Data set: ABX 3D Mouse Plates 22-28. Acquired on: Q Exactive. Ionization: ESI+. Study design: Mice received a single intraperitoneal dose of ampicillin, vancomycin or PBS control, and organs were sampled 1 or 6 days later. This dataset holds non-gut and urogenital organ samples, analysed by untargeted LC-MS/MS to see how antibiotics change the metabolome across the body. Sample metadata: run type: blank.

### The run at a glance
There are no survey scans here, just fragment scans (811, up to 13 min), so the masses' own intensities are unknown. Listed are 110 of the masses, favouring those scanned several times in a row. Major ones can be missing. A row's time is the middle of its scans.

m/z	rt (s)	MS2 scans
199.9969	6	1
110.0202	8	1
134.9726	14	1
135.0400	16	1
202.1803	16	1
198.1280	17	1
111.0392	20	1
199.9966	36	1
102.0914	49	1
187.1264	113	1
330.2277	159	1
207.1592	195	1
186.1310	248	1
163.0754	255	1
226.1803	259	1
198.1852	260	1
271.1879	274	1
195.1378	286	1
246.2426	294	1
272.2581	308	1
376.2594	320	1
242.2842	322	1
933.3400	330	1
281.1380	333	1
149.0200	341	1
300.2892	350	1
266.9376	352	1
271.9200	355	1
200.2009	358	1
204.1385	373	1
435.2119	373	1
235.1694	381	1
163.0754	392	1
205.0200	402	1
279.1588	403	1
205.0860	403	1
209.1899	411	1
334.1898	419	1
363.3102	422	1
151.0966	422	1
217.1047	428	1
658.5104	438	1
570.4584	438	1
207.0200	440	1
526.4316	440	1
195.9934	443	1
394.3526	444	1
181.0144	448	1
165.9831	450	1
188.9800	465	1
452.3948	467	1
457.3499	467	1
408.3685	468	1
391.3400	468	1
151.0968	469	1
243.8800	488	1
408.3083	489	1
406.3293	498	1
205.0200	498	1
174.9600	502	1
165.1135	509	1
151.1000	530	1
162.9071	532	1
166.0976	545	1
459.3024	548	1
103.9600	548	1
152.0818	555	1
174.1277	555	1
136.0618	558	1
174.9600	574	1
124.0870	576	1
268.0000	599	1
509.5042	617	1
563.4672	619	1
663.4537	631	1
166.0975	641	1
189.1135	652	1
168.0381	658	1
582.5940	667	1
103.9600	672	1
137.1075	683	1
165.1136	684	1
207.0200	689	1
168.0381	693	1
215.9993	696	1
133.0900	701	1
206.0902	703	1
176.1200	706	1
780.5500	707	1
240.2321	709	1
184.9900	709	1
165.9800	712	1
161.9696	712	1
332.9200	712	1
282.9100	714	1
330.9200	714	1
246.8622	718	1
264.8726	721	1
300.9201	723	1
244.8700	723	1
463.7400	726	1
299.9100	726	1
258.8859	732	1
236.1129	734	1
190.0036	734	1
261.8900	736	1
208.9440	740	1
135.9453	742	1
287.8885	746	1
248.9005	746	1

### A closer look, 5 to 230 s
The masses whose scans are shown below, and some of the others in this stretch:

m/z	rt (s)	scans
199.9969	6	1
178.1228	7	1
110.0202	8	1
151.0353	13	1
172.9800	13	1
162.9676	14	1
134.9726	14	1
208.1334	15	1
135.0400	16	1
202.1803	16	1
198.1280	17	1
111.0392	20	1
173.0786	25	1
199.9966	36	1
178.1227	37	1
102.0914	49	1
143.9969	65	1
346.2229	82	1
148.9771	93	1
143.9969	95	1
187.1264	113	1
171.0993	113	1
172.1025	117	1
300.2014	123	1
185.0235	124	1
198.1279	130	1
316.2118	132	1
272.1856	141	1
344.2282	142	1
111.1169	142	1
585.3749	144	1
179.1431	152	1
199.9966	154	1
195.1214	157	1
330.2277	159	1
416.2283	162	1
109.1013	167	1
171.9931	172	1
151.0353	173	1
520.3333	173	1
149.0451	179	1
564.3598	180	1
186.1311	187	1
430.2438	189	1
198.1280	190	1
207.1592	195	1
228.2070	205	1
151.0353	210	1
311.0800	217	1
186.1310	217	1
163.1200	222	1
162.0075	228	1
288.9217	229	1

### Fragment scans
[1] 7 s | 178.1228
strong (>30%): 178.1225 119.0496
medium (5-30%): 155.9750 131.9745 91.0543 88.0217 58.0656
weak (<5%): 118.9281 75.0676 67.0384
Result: Composition C11H16NO+; not identified further. Confidence 1.00.
Ranked candidates for C11H16NO [M]+:
  trimethyl(phenacyl)azanium, C[N+](C)(C)CC(=O)c1ccccc1: 0.23
  (3-formylphenyl)methyl-trimethylazanium, C[N+](C)(C)Cc1cccc(C=O)c1: 0.18
  (2-formylphenyl)methyl-trimethylazanium, C[N+](C)(C)Cc1ccccc1C=O: 0.17
  (4-formylphenyl)methyl-trimethylazanium, C[N+](C)(C)Cc1ccc(C=O)cc1: 0.04
  something else: 0.38
Peak assignments:
  58.0656 C3H8N+
  91.0543 C7H7+ (loss of C4H9NO)
  119.0496 C8H7O+ (loss of C3H9N)
  178.1225 precursor

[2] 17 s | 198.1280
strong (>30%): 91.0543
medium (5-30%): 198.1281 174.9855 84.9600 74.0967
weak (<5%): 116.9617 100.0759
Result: Composition C14H16N+; not identified further. Confidence 1.00. Likely class: Benzene and substituted derivatives.
Peak assignments:
  91.0543 C7H7+
  198.1281 precursor

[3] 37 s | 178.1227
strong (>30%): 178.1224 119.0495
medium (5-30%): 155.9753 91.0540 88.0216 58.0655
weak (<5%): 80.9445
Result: Composition C11H16NO+; not identified further. Confidence 1.00.
Ranked candidates for C11H16NO [M]+:
  trimethyl(phenacyl)azanium, C[N+](C)(C)CC(=O)c1ccccc1: 0.23
  (3-formylphenyl)methyl-trimethylazanium, C[N+](C)(C)Cc1cccc(C=O)c1: 0.18
  (2-formylphenyl)methyl-trimethylazanium, C[N+](C)(C)Cc1ccccc1C=O: 0.17
  (4-formylphenyl)methyl-trimethylazanium, C[N+](C)(C)Cc1ccc(C=O)cc1: 0.04
  something else: 0.38
Peak assignments:
  58.0655 C3H8N+
  91.0540 C7H7+ (loss of C4H9NO)
  119.0495 C8H7O+ (loss of C3H9N)
  178.1224 precursor

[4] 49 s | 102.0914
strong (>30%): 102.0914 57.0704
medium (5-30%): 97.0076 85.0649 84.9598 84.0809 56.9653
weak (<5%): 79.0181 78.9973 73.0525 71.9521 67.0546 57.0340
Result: Composition C5H12NO+; not identified further. Possibly formed in the source. Confidence 1.00.
Peak assignments:
  57.0340 C3H5O+ (loss of C2H7N)
  57.0704 C4H9+ (loss of CH3NO)
  67.0546 C5H7+ (loss of H2O + NH3)
  84.0809 C5H10N+ (loss of H2O)
  85.0649 C5H9O+ (loss of NH3)
  102.0914 precursor

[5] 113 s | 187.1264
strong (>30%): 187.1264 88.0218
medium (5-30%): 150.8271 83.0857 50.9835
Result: Ion C9H19N2S+, likely [M+H]+ of C9H18N2S; structure open. Confidence 0.92.
Ranked candidates for C9H18N2S [M+H]+:
  N-ethyl-4-propan-2-yl-1,3-thiazinan-2-imine, CCN=C1NC(C(C)C)CCS1: 0.06
  3-butyl-2,3,6,7-tetrahydro-1,4-thiazepin-5-amine, CCCCC1CSCCC(N)=N1: 0.04
  CSCC(N)=NC1CCCCC1 (in silico): 0.03
  something else: 0.87
Peak assignments:
  83.0857 C6H11+
  88.0218 C3H6NS+ (loss of C6H13N)
  187.1264 precursor

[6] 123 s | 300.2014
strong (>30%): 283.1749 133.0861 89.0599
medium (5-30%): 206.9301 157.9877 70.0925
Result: C12H26O7, seen as [M+NH4]+; assigned to Hexaethylene glycol, OCCOCCOCCOCCOCCOCCO. Confidence 0.92. Likely class: Organooxygen compounds.
Ranked candidates for C12H26O7 [M+NH4]+:
  Hexaethylene glycol, OCCOCCOCCOCCOCCOCCO: 0.92
  something else: 0.08
Peak assignments:
  89.0599 C4H9O2+
  133.0861 C6H13O3+
  283.1749 C12H27O7+ (loss of NH3)

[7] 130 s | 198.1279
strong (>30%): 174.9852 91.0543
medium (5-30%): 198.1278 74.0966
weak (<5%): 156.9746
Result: Composition C14H16N+; not identified further. Confidence 1.00. Likely class: Benzene and substituted derivatives.
Peak assignments:
  91.0543 C7H7+
  198.1278 precursor

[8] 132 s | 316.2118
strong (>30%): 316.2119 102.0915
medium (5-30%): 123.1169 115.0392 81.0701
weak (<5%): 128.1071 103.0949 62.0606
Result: Ion C16H30NO5+, likely [M+H]+ of C16H29NO5; structure open. Confidence 0.91. Likely class: Fatty Acyls.
Ranked candidates for C16H29NO5 [M+H]+:
  COC(=O)CCC(=O)OCCN1C(C)(C)CC(O)CC1(C)C: 0.11
  CC1(C)CC(OC(=O)CCCC(=O)O)CC(C)(C)N1CCO (in silico): 0.03
  COC(=O)CCC(=O)OC1CC(C)(C)N(CCO)C(C)(C)C1 (in silico): 0.03
  something else: 0.83
Peak assignments:
  62.0606 C2H8NO+
  81.0701 C6H9+
  102.0915 C5H12NO+
  115.0392 C5H7O3+
  123.1169 C9H15+
  316.2119 precursor

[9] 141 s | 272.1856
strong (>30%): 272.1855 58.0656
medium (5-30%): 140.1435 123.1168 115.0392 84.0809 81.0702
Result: Composition C14H26NO4+; not identified further. Confidence 1.00. Likely class: Fatty Acyls.
Peak assignments:
  58.0656 C3H8N+
  81.0702 C6H9+
  84.0809 C5H10N+
  115.0392 C5H7O3+
  123.1168 C9H15+
  140.1435 C9H18N+
  272.1855 precursor

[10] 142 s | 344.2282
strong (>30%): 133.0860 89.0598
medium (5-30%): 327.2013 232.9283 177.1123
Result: C14H30O8, seen as [M+NH4]+; assigned to heptaethylene glycol, OCCOCCOCCOCCOCCOCCOCCO. Confidence 0.95. Likely class: Organooxygen compounds.
Ranked candidates for C14H30O8 [M+NH4]+:
  heptaethylene glycol, OCCOCCOCCOCCOCCOCCOCCO: 0.95
  something else: 0.05
Peak assignments:
  89.0598 C4H9O2+
  133.0860 C6H13O3+
  177.1123 C8H17O4+
  327.2013 C14H31O8+ (loss of NH3)

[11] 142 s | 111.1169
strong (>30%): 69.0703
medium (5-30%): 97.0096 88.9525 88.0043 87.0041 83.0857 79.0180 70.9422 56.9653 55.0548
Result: Composition C8H15+; not identified further. Confidence 0.99.
Peak assignments:
  55.0548 C4H7+ (loss of C4H8)
  69.0703 C5H9+ (loss of C3H6)
  83.0857 C6H11+ (loss of C2H4)

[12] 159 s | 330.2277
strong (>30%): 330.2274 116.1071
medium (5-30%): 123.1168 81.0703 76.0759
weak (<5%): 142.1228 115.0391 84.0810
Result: Ion C17H32NO5+, likely [M+H]+ of C17H31NO5; structure open. Confidence 0.97. Likely class: Fatty Acyls.
Ranked candidates for C17H31NO5 [M+H]+:
  COCCN1C(C)(C)CC(OC(=O)CCCC(=O)O)CC1(C)C (in silico): 0.09
  COCCN1C(C)(C)CC(OC(=O)CCC(=O)OC)CC1(C)C (in silico): 0.06
  something else: 0.85
Peak assignments:
  76.0759 C3H10NO+
  81.0703 C6H9+
  84.0810 C5H10N+
  115.0391 C5H7O3+
  116.1071 C6H14NO+
  123.1168 C9H15+
  142.1228 C8H16NO+
  330.2274 precursor

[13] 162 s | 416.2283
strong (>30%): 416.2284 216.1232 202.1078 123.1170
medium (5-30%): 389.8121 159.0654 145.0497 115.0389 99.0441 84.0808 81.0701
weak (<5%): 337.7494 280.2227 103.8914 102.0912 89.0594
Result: Ion C20H34NO8+, likely [M+H]+ of C20H33NO8; structure open. Confidence 0.94.
Peak assignments:
  81.0701 C6H9+
  84.0808 C5H10N+
  89.0594 C4H9O2+
  99.0441 C5H7O2+
  102.0912 C5H12NO+
  115.0389 C5H7O3+
  123.1170 C9H15+
  145.0497 C6H9O4+
  159.0654 C7H11O4+
  202.1078 C9H16NO4+
  216.1232 C10H18NO4+
  416.2284 precursor

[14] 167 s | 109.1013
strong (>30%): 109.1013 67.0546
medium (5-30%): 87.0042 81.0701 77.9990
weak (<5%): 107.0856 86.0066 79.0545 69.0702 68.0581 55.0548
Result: Composition C8H13+; not identified further. Confidence 1.00.
Peak assignments:
  55.0548 C4H7+ (loss of C4H6)
  67.0546 C5H7+ (loss of C3H6)
  81.0701 C6H9+ (loss of C2H4)
  109.1013 precursor

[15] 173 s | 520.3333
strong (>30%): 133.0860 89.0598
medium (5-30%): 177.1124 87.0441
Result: undecaethylene glycol, C22H46O12, [M+NH4]+, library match (level 2). SMILES C(COCCOCCOCCOCCOCCOCCOCCOCCOCCO)OCCO.
Peak assignments:
  87.0441 C4H7O2+
  89.0598 C4H9O2+
  133.0860 C6H13O3+
  177.1124 C8H17O4+

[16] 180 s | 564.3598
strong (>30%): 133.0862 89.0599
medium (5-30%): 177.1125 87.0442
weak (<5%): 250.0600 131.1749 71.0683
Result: C24H50O13, seen as [M+NH4]+; assigned to dodecaethylene glycol, OCCOCCOCCOCCOCCOCCOCCOCCOCCOCCOCCOCCO. Confidence 0.96. Likely class: Organooxygen compounds.
Ranked candidates for C24H50O13 [M+NH4]+:
  dodecaethylene glycol, OCCOCCOCCOCCOCCOCCOCCOCCOCCOCCOCCOCCO: 0.96
  something else: 0.04
Peak assignments:
  87.0442 C4H7O2+
  89.0599 C4H9O2+
  133.0862 C6H13O3+
  177.1125 C8H17O4+

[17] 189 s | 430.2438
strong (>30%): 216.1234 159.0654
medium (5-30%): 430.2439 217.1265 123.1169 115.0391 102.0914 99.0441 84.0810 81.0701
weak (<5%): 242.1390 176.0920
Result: Composition C21H36NO8+; not identified further. Confidence 0.99. Likely class: Carboxylic acids and derivatives.
Peak assignments:
  81.0701 C6H9+
  84.0810 C5H10N+
  99.0441 C5H7O2+
  102.0914 C5H12NO+
  115.0391 C5H7O3+
  123.1169 C9H15+
  159.0654 C7H11O4+
  216.1234 C10H18NO4+
  430.2439 precursor

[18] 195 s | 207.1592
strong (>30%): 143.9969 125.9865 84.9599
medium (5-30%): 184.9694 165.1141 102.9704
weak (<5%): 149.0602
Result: Ion formula probably C10H23O4+. The call may need more than this one scan. Some main peaks are unassigned, so the spectrum may be mixed.

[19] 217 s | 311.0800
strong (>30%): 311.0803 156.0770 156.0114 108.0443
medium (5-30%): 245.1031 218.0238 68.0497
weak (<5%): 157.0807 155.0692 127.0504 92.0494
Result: [M+H]+ of Sulfadimethoxine (C12H14N4O4S); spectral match. COc1cc(NS(=O)(=O)c2ccc(N)cc2)nc(OC)n1. Compound class: Benzene and substituted derivatives.
Peak assignments:
  92.0494 C6H6N+
  108.0443 C6H6NO+
  127.0504 C5H7N2O2+
  156.0114 C6H6NO2S+
  156.0770 C6H10N3O2+
  218.0238 C6H8N3O4S+ (loss of C6H7N)
  245.1031 C12H13N4O2+ (loss of H2O2S)
  311.0803 precursor

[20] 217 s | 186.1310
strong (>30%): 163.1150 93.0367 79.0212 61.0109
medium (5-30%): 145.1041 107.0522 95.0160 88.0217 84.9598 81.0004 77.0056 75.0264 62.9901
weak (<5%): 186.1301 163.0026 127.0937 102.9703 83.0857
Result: Ion formula probably C10H20NS+. Possibly formed in the source. Some main peaks are unassigned, so the spectrum may be mixed.

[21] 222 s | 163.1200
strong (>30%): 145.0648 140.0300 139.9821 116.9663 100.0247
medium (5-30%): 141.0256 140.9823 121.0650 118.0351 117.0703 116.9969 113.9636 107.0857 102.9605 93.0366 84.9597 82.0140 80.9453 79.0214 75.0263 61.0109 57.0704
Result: No annotation.

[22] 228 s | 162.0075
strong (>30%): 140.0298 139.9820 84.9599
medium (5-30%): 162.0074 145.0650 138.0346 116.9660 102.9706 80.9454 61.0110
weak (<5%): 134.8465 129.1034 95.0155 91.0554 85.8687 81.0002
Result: Likely inorganic or metal-containing ion. Confidence 0.80.

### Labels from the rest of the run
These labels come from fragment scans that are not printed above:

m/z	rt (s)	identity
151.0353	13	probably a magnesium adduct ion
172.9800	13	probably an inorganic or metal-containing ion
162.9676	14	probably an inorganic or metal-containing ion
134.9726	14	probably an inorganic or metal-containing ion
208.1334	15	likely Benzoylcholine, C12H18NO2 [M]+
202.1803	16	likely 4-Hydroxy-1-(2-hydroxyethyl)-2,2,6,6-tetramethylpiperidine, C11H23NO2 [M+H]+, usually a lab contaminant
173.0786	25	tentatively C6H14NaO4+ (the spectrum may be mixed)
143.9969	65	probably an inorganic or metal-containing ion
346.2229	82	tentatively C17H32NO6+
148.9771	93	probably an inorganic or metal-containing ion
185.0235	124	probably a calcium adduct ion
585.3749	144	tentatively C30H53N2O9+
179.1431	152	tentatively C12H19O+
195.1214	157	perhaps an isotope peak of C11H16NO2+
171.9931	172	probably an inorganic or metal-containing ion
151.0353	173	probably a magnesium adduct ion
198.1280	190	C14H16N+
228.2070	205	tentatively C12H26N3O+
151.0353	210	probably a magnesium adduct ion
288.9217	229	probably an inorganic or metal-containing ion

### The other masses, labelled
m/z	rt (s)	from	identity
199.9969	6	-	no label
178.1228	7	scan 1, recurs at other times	C11H16NO+ (perhaps background, or a peak's tail)
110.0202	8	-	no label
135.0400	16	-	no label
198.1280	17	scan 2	C14H16N+
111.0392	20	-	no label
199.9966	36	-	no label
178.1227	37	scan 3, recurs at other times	C11H16NO+ (perhaps background, or a peak's tail)
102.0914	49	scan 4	C5H12NO+
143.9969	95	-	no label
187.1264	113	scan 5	probably C9H18N2S [M+H]+
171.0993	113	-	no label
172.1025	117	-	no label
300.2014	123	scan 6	Hexaethylene glycol, C12H26O7 [M+NH4]+, usually a lab contaminant
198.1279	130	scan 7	C14H16N+
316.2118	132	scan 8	probably C16H29NO5 [M+H]+
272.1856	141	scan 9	C14H26NO4+
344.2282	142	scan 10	heptaethylene glycol, C14H30O8 [M+NH4]+, usually a lab contaminant
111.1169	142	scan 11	C8H15+
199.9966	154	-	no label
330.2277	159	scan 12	probably C17H31NO5 [M+H]+
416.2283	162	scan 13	probably C20H33NO8 [M+H]+
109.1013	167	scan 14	C8H13+
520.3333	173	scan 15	putatively undecaethylene glycol, C22H46O12 [M+NH4]+, usually a lab contaminant
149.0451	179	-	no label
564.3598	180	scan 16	dodecaethylene glycol, C24H50O13 [M+NH4]+, usually a lab contaminant
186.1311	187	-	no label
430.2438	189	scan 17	C21H36NO8+
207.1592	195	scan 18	tentatively C10H23O4+ (the spectrum may be mixed)
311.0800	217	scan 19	putatively Sulfadimethoxine, C12H14N4O4S [M+H]+, often an added standard
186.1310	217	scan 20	tentatively C10H20NS+ (the spectrum may be mixed)
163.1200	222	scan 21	no label
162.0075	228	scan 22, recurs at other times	probably an inorganic or metal-containing ion (perhaps background, or a peak's tail)